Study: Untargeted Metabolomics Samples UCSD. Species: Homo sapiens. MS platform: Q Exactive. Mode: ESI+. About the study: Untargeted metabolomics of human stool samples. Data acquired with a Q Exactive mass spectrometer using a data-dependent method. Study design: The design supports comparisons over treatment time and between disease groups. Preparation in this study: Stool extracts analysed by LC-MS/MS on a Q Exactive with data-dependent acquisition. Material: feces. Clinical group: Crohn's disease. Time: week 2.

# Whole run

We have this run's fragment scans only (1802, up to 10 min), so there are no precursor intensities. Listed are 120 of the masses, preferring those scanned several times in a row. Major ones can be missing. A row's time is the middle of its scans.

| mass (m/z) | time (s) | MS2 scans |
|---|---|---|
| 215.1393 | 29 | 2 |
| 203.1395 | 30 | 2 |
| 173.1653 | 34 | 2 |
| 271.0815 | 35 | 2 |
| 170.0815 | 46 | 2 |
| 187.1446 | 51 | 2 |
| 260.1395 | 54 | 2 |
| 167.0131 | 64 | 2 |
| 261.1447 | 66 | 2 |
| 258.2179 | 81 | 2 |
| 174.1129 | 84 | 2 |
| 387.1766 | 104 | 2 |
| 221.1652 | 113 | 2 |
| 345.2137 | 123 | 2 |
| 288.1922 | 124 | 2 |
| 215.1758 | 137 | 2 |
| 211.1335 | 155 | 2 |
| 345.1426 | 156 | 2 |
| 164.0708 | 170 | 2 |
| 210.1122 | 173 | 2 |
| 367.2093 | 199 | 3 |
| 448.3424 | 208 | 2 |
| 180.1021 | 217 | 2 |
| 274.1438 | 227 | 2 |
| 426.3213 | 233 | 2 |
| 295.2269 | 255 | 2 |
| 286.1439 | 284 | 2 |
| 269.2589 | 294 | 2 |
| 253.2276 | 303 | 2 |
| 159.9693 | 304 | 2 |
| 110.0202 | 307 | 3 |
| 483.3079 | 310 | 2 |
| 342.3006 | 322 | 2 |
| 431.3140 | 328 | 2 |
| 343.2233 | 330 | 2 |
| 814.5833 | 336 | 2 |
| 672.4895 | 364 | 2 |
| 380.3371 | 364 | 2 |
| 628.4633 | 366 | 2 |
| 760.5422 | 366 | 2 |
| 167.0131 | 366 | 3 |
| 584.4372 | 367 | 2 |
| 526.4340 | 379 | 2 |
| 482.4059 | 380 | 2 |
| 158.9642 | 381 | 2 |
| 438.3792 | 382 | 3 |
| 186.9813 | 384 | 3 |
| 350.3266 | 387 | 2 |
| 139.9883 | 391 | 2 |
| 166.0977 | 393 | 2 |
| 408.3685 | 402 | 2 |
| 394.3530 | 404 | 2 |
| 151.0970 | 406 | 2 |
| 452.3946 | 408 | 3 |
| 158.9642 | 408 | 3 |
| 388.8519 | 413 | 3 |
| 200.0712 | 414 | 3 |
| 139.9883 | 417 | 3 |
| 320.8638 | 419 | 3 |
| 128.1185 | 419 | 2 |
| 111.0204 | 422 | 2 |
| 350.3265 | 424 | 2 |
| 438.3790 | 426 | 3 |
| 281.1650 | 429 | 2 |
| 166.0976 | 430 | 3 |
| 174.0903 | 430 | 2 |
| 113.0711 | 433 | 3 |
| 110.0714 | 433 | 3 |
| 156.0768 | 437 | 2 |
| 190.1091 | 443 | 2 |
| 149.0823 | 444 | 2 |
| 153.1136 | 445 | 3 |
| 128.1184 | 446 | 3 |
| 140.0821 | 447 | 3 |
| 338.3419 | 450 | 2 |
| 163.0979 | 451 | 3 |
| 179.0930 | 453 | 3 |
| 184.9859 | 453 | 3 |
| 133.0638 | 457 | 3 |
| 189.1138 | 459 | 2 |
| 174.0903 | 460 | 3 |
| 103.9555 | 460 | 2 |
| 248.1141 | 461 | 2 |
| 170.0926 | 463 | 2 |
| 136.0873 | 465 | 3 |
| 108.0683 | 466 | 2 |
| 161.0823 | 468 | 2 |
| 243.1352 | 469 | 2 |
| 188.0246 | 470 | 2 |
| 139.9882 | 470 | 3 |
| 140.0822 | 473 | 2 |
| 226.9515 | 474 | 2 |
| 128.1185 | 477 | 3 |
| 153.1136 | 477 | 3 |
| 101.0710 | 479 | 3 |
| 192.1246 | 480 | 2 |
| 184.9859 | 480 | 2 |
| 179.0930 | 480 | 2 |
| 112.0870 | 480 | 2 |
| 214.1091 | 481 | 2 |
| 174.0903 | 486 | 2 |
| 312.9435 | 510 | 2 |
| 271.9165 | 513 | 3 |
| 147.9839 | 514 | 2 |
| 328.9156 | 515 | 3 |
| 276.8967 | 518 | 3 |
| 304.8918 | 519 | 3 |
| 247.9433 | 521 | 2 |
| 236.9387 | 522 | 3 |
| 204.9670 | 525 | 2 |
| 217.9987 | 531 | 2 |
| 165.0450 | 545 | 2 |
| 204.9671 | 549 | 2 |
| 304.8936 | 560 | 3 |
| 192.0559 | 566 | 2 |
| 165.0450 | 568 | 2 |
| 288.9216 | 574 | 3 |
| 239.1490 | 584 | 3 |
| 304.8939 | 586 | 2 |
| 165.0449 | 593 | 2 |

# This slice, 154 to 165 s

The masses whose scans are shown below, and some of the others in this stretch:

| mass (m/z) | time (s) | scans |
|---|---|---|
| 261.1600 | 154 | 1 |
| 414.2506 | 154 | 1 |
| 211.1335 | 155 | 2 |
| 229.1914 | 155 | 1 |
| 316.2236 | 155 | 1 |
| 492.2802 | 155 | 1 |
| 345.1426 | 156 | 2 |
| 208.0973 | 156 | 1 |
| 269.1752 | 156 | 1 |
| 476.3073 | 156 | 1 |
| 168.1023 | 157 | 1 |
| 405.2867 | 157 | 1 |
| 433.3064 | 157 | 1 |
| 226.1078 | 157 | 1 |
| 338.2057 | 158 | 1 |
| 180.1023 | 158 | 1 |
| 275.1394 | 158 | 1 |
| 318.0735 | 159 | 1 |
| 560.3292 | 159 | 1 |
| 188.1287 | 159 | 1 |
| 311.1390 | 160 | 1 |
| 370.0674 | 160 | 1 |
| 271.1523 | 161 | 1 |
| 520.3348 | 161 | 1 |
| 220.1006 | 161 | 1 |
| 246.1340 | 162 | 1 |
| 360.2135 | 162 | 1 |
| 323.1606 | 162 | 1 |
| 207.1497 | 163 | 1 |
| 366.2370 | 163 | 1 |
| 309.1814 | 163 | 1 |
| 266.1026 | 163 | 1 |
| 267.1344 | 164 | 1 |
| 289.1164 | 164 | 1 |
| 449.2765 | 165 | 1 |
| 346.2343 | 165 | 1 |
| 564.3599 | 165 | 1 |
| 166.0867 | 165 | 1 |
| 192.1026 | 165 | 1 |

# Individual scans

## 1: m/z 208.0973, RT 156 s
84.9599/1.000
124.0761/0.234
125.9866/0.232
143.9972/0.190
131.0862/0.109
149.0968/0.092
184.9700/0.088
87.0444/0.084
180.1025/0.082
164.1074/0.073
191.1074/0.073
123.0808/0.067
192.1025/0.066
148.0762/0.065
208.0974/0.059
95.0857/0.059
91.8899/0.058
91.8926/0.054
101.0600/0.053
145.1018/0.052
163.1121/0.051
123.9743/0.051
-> Composition C11H14NO3+; not identified further. A better scan would help confirm this. Some main peaks are unassigned, so the spectrum may be mixed.

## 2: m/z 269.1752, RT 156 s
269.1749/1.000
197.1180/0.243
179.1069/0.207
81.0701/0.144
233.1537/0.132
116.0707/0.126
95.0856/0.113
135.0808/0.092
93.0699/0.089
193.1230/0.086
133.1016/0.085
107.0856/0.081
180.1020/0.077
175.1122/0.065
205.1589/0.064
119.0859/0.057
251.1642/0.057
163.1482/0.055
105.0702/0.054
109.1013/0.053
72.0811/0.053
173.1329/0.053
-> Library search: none. No confident formula. Losses from the precursor: H2O to 251.1642, 2 H2O to 233.1537, CH2O2 + H2O to 205.1589. Small ions: 163.1482 C12H19+, 135.0808 C9H11O+, 133.1016 C10H13+, 119.0859 C9H11+, 109.1013 C8H13+, 107.0856 C8H11+, 105.0702 C8H9+, 95.0856 C7H11+, 93.0699 C7H9+, 81.0701 C6H9+, 72.0811 C4H10N+.

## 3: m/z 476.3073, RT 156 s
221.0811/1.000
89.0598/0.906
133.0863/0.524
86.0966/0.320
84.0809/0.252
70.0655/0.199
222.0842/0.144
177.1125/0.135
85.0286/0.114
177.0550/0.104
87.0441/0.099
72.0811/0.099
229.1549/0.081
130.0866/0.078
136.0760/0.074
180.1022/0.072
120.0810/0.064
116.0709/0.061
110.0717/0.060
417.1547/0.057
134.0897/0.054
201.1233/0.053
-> Tentative composition C20H46NO11+. (p = 0.89).
Annotated peaks: 85.0286 C4H5O2+; 87.0441 C4H7O2+; 89.0598 C4H9O2+; 133.0863 C6H13O3+; 177.0550 C10H9O3+; 177.1125 C8H17O4+; 180.1022 C10H14NO2+; 221.0811 C12H13O4+

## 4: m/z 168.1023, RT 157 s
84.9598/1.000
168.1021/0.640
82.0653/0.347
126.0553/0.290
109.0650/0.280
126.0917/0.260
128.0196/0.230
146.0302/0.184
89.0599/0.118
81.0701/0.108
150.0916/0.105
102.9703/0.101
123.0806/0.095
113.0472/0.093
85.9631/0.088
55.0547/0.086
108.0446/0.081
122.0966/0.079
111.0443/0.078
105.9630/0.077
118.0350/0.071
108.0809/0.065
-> Composition C9H14NO2+; not identified further.

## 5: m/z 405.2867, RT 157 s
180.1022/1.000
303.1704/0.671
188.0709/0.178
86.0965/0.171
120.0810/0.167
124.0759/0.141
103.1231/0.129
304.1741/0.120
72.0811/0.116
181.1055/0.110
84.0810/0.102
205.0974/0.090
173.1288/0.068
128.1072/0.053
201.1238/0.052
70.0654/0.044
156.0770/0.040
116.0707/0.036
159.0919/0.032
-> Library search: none. Tentative formulas, best first: C22H37N4O3+, score 0.42. Small ions: 173.1288 C8H17N2O2+, 128.1072 C7H14NO+, 124.0759 C7H10NO+, 120.0810 C8H10N+, 103.1231 C5H15N2+, 86.0965 C5H12N+, 84.0810 C5H10N+, 72.0811 C4H10N+. Commonly read as 120.0810 (phenylalanine immonium), 86.0965 (leucine or isoleucine immonium), though other structures fit.

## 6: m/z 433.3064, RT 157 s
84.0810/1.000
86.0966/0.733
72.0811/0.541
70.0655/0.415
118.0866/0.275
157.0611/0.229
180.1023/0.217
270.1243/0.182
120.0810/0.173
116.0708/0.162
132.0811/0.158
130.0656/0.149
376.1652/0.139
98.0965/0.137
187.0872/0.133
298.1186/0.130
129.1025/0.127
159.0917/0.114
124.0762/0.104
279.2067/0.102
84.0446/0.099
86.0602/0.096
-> Tentative composition C25H41N2O4+. (p = 0.79).
Annotated peaks: 70.0655 C4H8N+; 72.0811 C4H10N+; 84.0446 C4H6NO+; 84.0810 C5H10N+; 86.0602 C4H8NO+; 86.0966 C5H12N+; 98.0965 C6H12N+; 116.0708 C5H10NO2+; 118.0866 C5H12NO2+; 120.0810 C8H10N+; 124.0762 C7H10NO+; 129.1025 C6H13N2O+; 130.0656 C9H8N+; 132.0811 C9H10N+; 157.0611 C6H9N2O3+; 159.0917 C10H11N2+; 180.1023 C10H14NO2+; 187.0872 C11H11N2O+; 279.2067 C16H27N2O2+ loss of C9H14O2

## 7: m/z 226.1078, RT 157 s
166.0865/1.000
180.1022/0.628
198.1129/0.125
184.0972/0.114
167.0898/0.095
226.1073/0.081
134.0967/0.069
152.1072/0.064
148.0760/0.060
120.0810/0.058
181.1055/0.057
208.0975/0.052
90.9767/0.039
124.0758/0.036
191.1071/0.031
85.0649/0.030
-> Ion C11H16NO4+, likely [M+H]+ of C11H15NO4; structure open. (p = 0.79).
Annotated peaks: 120.0810 C8H10N+ loss of C3H6O4; 134.0967 C9H12N+ loss of C2H4O4; 148.0760 C9H10NO+ loss of C2H6O3; 152.1072 C9H14NO+ loss of C2H2O3; 166.0865 C9H12NO2+ loss of C2H4O2; 180.1022 C10H14NO2+ loss of CH2O2; 184.0972 C9H14NO3+ loss of C2H2O; 198.1129 C10H16NO3+ loss of CO; 208.0975 C11H14NO3+ loss of H2O; 226.1073 C11H16NO4+ (precursor)

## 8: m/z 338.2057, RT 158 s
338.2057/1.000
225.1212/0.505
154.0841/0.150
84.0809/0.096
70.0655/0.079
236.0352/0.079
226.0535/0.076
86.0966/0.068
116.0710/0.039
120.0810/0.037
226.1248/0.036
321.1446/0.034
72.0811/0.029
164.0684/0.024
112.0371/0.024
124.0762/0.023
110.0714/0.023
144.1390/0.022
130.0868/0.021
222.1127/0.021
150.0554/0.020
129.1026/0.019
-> Ion C15H29N3NaO4+, likely [M+Na]+ of C15H29N3O4; structure open. A better scan would help confirm this. (p = 0.85).
Annotated peaks: 70.0655 C4H8N+; 72.0811 C4H10N+; 84.0809 C5H10N+; 86.0966 C5H12N+; 110.0714 C5H8N3+; 112.0371 C3H7NNaO2+; 116.0710 C5H10NO2+; 120.0810 C8H10N+; 124.0762 C7H10NO+; 130.0868 C6H12NO2+; 144.1390 C8H18NO+ loss of C7H11N2NaO3; 154.0841 C6H13NNaO2+ loss of C9H16N2O2; 164.0684 C7H11NNaO2+ loss of C8H18N2O2; 222.1127 C12H16NO3+; 225.1212 C9H18N2NaO3+ loss of C6H11NO; 338.2057 C15H29N3NaO4+ (precursor)

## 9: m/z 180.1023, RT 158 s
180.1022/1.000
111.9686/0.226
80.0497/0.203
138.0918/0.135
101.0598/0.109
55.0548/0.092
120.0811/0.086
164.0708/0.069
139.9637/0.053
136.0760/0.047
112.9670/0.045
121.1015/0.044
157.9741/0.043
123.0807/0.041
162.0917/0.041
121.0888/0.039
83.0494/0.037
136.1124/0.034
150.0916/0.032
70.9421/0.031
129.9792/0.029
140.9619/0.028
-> Tentative composition C10H14NO2+. (p = 0.85).
Annotated peaks: 55.0548 C4H7+ loss of C6H7NO2; 80.0497 C5H6N+ loss of C5H8O2; 83.0494 C5H7O+ loss of C5H7NO; 101.0598 C5H9O2+ loss of C5H5N; 120.0811 C8H10N+ loss of C2H4O2; 121.0888 C8H11N+•; 121.1015 C9H13+ loss of CHNO2; 123.0807 C8H11O+ loss of C2H3NO; 136.0760 C8H10NO+ loss of C2H4O; 136.1124 C9H14N+ loss of CO2; 138.0918 C8H12NO+ loss of C2H2O; 150.0916 C9H12NO+ loss of CH2O; 162.0917 C10H12NO+ loss of H2O; 164.0708 C9H10NO2+ loss of CH4; 180.1022 C10H14NO2+ (precursor)
Possible structures for C10H14NO2 [M]+ (probability): carboxybutylpyridinium, O=C(O)CCCC[n+]1ccccc1: 0.10; not listed: 0.90

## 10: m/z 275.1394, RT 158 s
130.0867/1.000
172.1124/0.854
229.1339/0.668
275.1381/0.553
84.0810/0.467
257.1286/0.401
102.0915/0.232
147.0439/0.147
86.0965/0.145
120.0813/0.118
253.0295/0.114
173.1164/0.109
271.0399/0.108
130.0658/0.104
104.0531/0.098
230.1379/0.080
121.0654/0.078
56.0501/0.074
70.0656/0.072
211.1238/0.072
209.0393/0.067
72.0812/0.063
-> Ion C15H19N2O3+, likely [M+H]+ of C15H18N2O3; structure open. (p = 0.95).
Annotated peaks: 56.0501 C3H6N+; 70.0656 C4H8N+; 72.0812 C4H10N+; 84.0810 C5H10N+ loss of C10H9NO3; 86.0965 C5H12N+ loss of C10H7NO3; 102.0915 C5H12NO+ loss of C10H7NO2; 120.0813 C8H10N+ loss of C7H9NO3; 121.0654 C8H9O+ loss of C7H10N2O2; 130.0658 C9H8N+ loss of C6H11NO3; 130.0867 C6H12NO2+ loss of C9H7NO; 147.0439 C9H7O2+ loss of C6H12N2O; 172.1124 C12H14N+ loss of C3H5NO3; 211.1238 C14H15N2+ loss of CH2O2 + H2O; 229.1339 C14H17N2O+ loss of CH2O2; 257.1286 C15H17N2O2+ loss of H2O; 275.1381 C15H19N2O3+ (precursor)

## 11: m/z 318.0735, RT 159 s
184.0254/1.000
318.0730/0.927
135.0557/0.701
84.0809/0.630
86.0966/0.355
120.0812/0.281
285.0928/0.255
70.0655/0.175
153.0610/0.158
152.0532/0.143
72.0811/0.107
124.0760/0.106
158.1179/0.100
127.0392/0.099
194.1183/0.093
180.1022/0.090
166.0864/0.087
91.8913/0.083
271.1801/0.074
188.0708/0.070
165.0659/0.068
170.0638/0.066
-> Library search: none. Tentative formulas, best first: C9H17N3NaO6S+, score 0.15. Small ions: 158.1179 C8H16NO2+, 127.0392 C6H7O3+, 124.0760 C7H10NO+, 120.0812 C8H10N+, 86.0966 C5H12N+, 84.0809 C5H10N+, 72.0811 C4H10N+, 70.0655 C4H8N+. Commonly read as 120.0812 (phenylalanine immonium), 86.0966 (leucine or isoleucine immonium), 84.0809 (lysine or pipecolate immonium), though other structures fit.

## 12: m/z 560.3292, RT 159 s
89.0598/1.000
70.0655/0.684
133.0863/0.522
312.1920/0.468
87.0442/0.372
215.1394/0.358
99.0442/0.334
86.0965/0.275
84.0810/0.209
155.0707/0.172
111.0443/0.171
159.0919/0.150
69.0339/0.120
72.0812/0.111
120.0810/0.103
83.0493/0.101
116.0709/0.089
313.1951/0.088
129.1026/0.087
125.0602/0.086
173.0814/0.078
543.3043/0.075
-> Composition C24H50NO13+; not identified further. (p = 0.99).
Annotated peaks: 69.0339 C4H5O+; 83.0493 C5H7O+; 87.0442 C4H7O2+; 89.0598 C4H9O2+; 99.0442 C5H7O2+; 111.0443 C6H7O2+; 125.0602 C7H9O2+; 133.0863 C6H13O3+; 155.0707 C8H11O3+; 173.0814 C8H13O4+; 543.3043 C24H47O13+ loss of NH3

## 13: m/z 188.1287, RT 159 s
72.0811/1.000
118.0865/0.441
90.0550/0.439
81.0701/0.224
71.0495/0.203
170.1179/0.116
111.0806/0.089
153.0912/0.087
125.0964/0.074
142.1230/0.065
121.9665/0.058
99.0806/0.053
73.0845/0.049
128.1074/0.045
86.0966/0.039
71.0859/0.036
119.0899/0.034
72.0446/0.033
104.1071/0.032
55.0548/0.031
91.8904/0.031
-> Composition C9H18NO3+; not identified further. (p = 1.00). Likely class: Carboxylic acids and derivatives.
Annotated peaks: 71.0495 C4H7O+ loss of C5H11NO2; 72.0811 C4H10N+ loss of C5H8O3; 81.0701 C6H9+ loss of C3H9NO3; 90.0550 C3H8NO2+ loss of C6H10O; 99.0806 C6H11O+ loss of C3H7NO2; 111.0806 C7H11O+ loss of C2H7NO2; 118.0865 C5H12NO2+ loss of C4H6O; 125.0964 C8H13O+ loss of CH5NO2; 128.1074 C7H14NO+ loss of C2H4O2; 142.1230 C8H16NO+ loss of CH2O2; 153.0912 C9H13O2+ loss of H2O + NH3; 170.1179 C9H16NO2+ loss of H2O

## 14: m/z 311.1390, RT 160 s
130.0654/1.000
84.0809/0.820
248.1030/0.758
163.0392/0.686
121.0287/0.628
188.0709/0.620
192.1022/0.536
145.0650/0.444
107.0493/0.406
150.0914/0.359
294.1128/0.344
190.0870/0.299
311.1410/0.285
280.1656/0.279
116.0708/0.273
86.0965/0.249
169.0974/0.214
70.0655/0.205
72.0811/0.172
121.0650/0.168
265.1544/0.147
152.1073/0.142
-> Ion C18H19N2O3+, likely [M+H]+ of C18H18N2O3; structure open. (p = 0.80).
Annotated peaks: 70.0655 C4H8N+; 72.0811 C4H10N+; 84.0809 C5H10N+; 86.0965 C5H12N+; 107.0493 C7H7O+; 116.0708 C5H10NO2+ loss of C13H9NO; 121.0287 C7H5O2+ loss of C11H14N2O; 121.0650 C8H9O+ loss of C10H10N2O2; 130.0654 C9H8N+ loss of C9H11NO3; 145.0650 C10H9O+ loss of C8H10N2O2; 150.0914 C9H12NO+ loss of C9H7NO2; 152.1073 C9H14NO+ loss of C9H5NO2; 163.0392 C9H7O3+ loss of C9H12N2; 169.0974 C8H13N2O2+ loss of C10H6O; 188.0709 C11H10NO2+ loss of C7H9NO; 190.0870 C11H12NO2+ loss of C7H7NO; 192.1022 C11H14NO2+ loss of C7H5NO; 294.1128 C18H16NO3+ loss of NH3; 311.1410 C18H19N2O3+ (precursor)
Possible structures for C18H18N2O3 [M+H]+ (probability): O=C(O)C(Cc1c[nH]c2ccccc12)NCc1ccc(O)cc1: 0.36; not listed: 0.64

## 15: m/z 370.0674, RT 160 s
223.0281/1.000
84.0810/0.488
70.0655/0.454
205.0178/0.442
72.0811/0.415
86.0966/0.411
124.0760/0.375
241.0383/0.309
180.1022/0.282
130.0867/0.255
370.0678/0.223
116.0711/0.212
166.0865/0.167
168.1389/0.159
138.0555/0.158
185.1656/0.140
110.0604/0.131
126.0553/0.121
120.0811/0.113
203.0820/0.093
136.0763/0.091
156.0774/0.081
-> Ion C15H14F2N3O4S+, likely [M+H]+ of C15H13F2N3O4S; structure open. (p = 0.89). Likely class: Benzimidazoles. A better scan would help confirm this.
Annotated peaks: 70.0655 C4H8N+; 72.0811 C4H10N+; 84.0810 C5H10N+; 116.0711 C5H10NO2+; 120.0811 C8H10N+; 124.0760 C7H10NO+; 126.0553 C6H8NO2+; 166.0865 C9H12NO2+; 223.0281 C10H6FNO4+•; 241.0383 C13H7NO4+•; 370.0678 C15H14F2N3O4S+ (precursor)
Possible structures for C15H13F2N3O4S [M+H]+ (probability): COc1c(CS(=O)c2nc3ccc(OC(F)F)cc3[nH]2)[nH]ccc1=O: 0.29; COc1c(CSc2nc3cc(O)c(OC(F)F)cc3[nH]2)[nH]ccc1=O (in silico): 0.03; not listed: 0.68

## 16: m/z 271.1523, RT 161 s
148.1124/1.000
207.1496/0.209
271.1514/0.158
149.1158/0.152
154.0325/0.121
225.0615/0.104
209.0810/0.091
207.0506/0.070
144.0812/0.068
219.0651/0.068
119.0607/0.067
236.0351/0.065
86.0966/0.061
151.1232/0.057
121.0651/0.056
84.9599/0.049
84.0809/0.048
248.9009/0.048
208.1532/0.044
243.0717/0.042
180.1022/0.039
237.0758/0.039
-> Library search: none. No confident formula. Small ions: 151.1232 C9H15N2+, 148.1124 C10H14N+, 144.0812 C10H10N+, 119.0607 C7H7N2+, 86.0966 C5H12N+.

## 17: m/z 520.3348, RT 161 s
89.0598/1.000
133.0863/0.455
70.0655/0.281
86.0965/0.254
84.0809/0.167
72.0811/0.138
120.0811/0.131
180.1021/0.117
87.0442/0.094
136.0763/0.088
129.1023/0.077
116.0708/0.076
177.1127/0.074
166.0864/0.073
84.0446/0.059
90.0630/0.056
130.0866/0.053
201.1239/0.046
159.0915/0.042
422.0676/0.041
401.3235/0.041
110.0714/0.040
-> Tentative composition C22H50NO12+. (p = 0.81). Likely class: Organooxygen compounds.
Annotated peaks: 87.0442 C4H7O2+; 89.0598 C4H9O2+; 133.0863 C6H13O3+; 166.0864 C9H12NO2+; 177.1127 C8H17O4+; 180.1021 C10H14NO2+

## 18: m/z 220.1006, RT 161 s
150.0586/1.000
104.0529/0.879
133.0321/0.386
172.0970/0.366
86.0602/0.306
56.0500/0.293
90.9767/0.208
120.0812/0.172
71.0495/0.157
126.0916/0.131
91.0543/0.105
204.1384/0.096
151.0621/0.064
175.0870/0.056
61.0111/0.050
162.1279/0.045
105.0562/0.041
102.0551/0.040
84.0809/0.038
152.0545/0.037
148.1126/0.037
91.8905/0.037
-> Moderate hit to Met-C4:0, CCCC(=O)NC(CCSC)C(=O)O; C9H17NO3S as [M+H]+. The formula is firmer than the structure.
Annotated peaks: 56.0500 C3H6N+ loss of C6H12O3S; 61.0111 C2H5S+ loss of C7H13NO3; 71.0495 C4H7O+ loss of C5H11NO2S; 102.0551 C4H8NO2+ loss of C5H10OS; 104.0529 C4H10NS+ loss of C5H8O3; 126.0916 C7H12NO+ loss of C2H6O2S; 133.0321 C5H9O2S+ loss of C4H9NO; 150.0586 C5H12NO2S+ loss of C4H6O; 172.0970 C8H14NO3+ loss of CH4S

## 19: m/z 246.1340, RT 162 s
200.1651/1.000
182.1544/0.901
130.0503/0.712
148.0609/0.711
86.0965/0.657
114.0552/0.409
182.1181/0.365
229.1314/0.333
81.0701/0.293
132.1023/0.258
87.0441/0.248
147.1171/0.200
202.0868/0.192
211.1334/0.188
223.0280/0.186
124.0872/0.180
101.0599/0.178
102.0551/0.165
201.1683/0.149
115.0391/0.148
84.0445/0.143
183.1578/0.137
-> Ion C11H20NO5+, likely [M+H]+ of C11H19NO5; structure open. (p = 0.80). Likely class: Carboxylic acids and derivatives.
Annotated peaks: 81.0701 C6H9+ loss of C5H11NO5; 84.0445 C4H6NO+ loss of C7H14O4; 86.0965 C5H12N+ loss of C6H8O5; 87.0441 C4H7O2+ loss of C7H13NO3; 101.0599 C5H9O2+ loss of C6H11NO3; 102.0551 C4H8NO2+ loss of C7H12O3; 114.0552 C5H8NO2+ loss of C6H12O3; 115.0391 C5H7O3+ loss of C6H13NO2; 130.0503 C5H8NO3+ loss of C6H12O2; 132.1023 C6H14NO2+ loss of C5H6O3; 148.0609 C5H10NO4+ loss of C6H10O; 182.1181 C10H16NO2+ loss of CH2O2 + H2O

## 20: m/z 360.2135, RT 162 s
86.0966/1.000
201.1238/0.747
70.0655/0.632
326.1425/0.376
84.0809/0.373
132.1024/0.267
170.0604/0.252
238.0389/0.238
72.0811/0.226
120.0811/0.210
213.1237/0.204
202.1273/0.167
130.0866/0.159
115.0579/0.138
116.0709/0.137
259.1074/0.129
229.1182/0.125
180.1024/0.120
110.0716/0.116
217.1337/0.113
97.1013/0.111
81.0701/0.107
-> Ion C16H30N3O6+, likely [M+H]+ of C16H29N3O6; structure open. A better scan would help confirm this. (p = 0.92).
Annotated peaks: 70.0655 C4H8N+; 72.0811 C4H10N+; 81.0701 C6H9+; 84.0809 C5H10N+; 86.0966 C5H12N+; 97.1013 C7H13+; 110.0716 C5H8N3+; 116.0709 C5H10NO2+; 120.0811 C8H10N+; 130.0866 C6H12NO2+; 132.1024 C6H14NO2+; 170.0604 C11H8NO+; 180.1024 C10H14NO2+ loss of C6H16N2O4; 201.1238 C9H17N2O3+ loss of C7H13NO3; 213.1237 C10H17N2O3+ loss of C6H13NO3; 217.1337 C13H17N2O+; 229.1182 C10H17N2O4+ loss of C6H13NO2
Possible structures for C16H29N3O6 [M+H]+ (probability): Ile-Asp-Ile, CCC(C)C(N)C(=O)NC(CC(=O)O)C(=O)NC(C(=O)O)C(C)CC: 0.07; Asp-Ile-Ile, CCC(C)C(NC(=O)C(NC(=O)C(N)CC(=O)O)C(C)CC)C(=O)O: 0.04; not listed: 0.89

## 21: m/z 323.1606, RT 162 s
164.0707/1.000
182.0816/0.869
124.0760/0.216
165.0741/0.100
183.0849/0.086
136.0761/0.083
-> Tentative composition C16H23N2O5+. (p = 0.51).
Annotated peaks: 124.0760 C7H10NO+ loss of C9H13NO4; 136.0761 C8H10NO+ loss of C8H13NO4; 164.0707 C9H10NO2+ loss of C7H13NO3; 182.0816 C9H12NO3+ loss of C7H11NO2

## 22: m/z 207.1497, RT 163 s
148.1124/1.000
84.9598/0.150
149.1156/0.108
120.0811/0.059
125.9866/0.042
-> Tentative composition C12H19N2O+. The call may need more than this one scan. (p = 0.81).
Annotated peaks: 120.0811 C8H10N+ loss of C4H9NO; 148.1124 C10H14N+ loss of C2H5NO

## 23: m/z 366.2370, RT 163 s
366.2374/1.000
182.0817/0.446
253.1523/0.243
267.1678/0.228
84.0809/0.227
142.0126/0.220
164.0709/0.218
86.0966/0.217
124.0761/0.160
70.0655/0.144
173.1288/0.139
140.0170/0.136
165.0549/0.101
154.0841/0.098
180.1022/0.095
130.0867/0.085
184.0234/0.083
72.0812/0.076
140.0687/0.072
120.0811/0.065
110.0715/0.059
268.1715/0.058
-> Ion C17H33N3NaO4+, likely [M+Na]+ of C17H33N3O4; structure open. A better scan would help confirm this. (p = 0.88).
Annotated peaks: 70.0655 C4H8N+; 72.0812 C4H10N+; 84.0809 C5H10N+; 86.0966 C5H12N+; 110.0715 C5H8N3+; 120.0811 C8H10N+; 124.0761 C7H10NO+; 130.0867 C6H12NO2+; 140.0687 C5H11NNaO2+; 154.0841 C6H13NNaO2+; 164.0709 C9H10NO2+; 165.0549 C9H9O3+; 173.1288 C8H17N2O2+ loss of C9H16NNaO2; 180.1022 C10H14NO2+; 182.0817 C9H12NO3+; 253.1523 C11H22N2NaO3+ loss of C6H11NO; 267.1678 C12H24N2NaO3+ loss of C5H9NO; 366.2374 C17H33N3NaO4+ (precursor)

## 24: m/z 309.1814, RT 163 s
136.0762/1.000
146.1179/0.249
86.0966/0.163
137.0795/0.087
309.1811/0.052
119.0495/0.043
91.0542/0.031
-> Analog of H-Tyr-Leu-OH (CC(C)CC(NC(=O)C(N)Cc1ccc(O)cc1)C(=O)O); mass difference +14.0157, +CH2. Formula C16H24N2O4, [M+H]+. Reads as one more CH2 (methylated form or homolog).
Annotated peaks: 86.0966 C5H12N+; 91.0542 C7H7+; 119.0495 C8H7O+ loss of C8H18N2O3; 136.0762 C8H10NO+ loss of C8H15NO3; 146.1179 C7H16NO2+ loss of C9H9NO2; 309.1811 C16H25N2O4+ (precursor)

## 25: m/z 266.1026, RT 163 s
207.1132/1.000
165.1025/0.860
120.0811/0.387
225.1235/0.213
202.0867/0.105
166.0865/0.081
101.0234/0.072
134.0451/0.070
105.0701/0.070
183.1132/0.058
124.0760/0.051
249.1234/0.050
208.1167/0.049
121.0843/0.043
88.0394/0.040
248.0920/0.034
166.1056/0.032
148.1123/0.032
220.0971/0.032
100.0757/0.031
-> Composition C13H16NO5+; not identified further. Some main peaks are unassigned, so the spectrum may be mixed.

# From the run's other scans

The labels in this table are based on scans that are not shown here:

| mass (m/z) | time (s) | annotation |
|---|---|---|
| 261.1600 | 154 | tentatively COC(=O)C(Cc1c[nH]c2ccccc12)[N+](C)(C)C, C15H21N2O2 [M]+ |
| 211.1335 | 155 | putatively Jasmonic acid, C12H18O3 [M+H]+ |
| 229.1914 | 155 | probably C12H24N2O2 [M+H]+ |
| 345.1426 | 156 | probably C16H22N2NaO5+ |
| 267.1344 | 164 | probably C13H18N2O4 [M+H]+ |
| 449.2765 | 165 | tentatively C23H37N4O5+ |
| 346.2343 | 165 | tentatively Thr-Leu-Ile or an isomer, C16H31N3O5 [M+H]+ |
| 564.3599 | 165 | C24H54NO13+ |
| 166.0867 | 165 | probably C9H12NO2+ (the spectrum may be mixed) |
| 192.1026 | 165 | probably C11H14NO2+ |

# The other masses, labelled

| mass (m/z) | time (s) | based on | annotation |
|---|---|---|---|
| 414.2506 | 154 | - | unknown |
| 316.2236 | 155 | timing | probably [M+H]+ of the molecule that gives 338.2057 (C15H29N3O4) |
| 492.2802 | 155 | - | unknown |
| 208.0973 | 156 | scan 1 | probably C11H14NO3+ (the spectrum may be mixed) |
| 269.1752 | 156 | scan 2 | unknown |
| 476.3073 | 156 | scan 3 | tentatively C20H46NO11+ |
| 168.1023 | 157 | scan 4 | probably C9H14NO2+ |
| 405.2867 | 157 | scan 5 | unknown |
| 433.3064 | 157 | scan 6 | tentatively C25H41N2O4+ |
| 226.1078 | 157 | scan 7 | probably C11H15NO4 [M+H]+ |
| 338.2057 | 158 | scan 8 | probably C15H29N3O4 [M+Na]+ |
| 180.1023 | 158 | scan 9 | tentatively C10H14NO2+ |
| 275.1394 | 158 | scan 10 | probably C15H18N2O3 [M+H]+ |
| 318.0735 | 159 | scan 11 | unknown |
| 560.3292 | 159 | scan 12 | C24H50NO13+ |
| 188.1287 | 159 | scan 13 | C9H18NO3+ |
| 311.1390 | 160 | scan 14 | probably C18H18N2O3 [M+H]+ |
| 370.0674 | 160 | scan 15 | probably C15H13F2N3O4S [M+H]+ |
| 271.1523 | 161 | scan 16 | unknown |
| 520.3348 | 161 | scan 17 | tentatively C22H50NO12+ |
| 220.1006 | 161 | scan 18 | tentatively Met-C4:0 or an isomer, C9H17NO3S [M+H]+ |
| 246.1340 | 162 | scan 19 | probably C11H19NO5 [M+H]+ |
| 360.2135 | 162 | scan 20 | probably C16H29N3O6 [M+H]+ |
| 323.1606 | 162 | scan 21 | tentatively C16H23N2O5+ |
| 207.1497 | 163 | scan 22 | tentatively C12H19N2O+ |
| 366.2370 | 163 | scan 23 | probably C17H33N3O4 [M+Na]+ |
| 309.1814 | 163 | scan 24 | probably C16H24N2O4 [M+H]+ |
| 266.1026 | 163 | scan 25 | probably C13H16NO5+ (the spectrum may be mixed) |
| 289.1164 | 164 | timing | probably [M+Na]+ of the molecule that gives 267.1344 (C13H18N2O4) |

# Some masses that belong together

- At 158 s, 2 masses probably come from one molecule, C15H29N3O4: 338.2057 [M+Na]+ and 316.2236 [M+H]+.
- At 164 s, 2 masses probably come from one molecule, C13H18N2O4: 267.1344 [M+H]+ and 289.1164 [M+Na]+.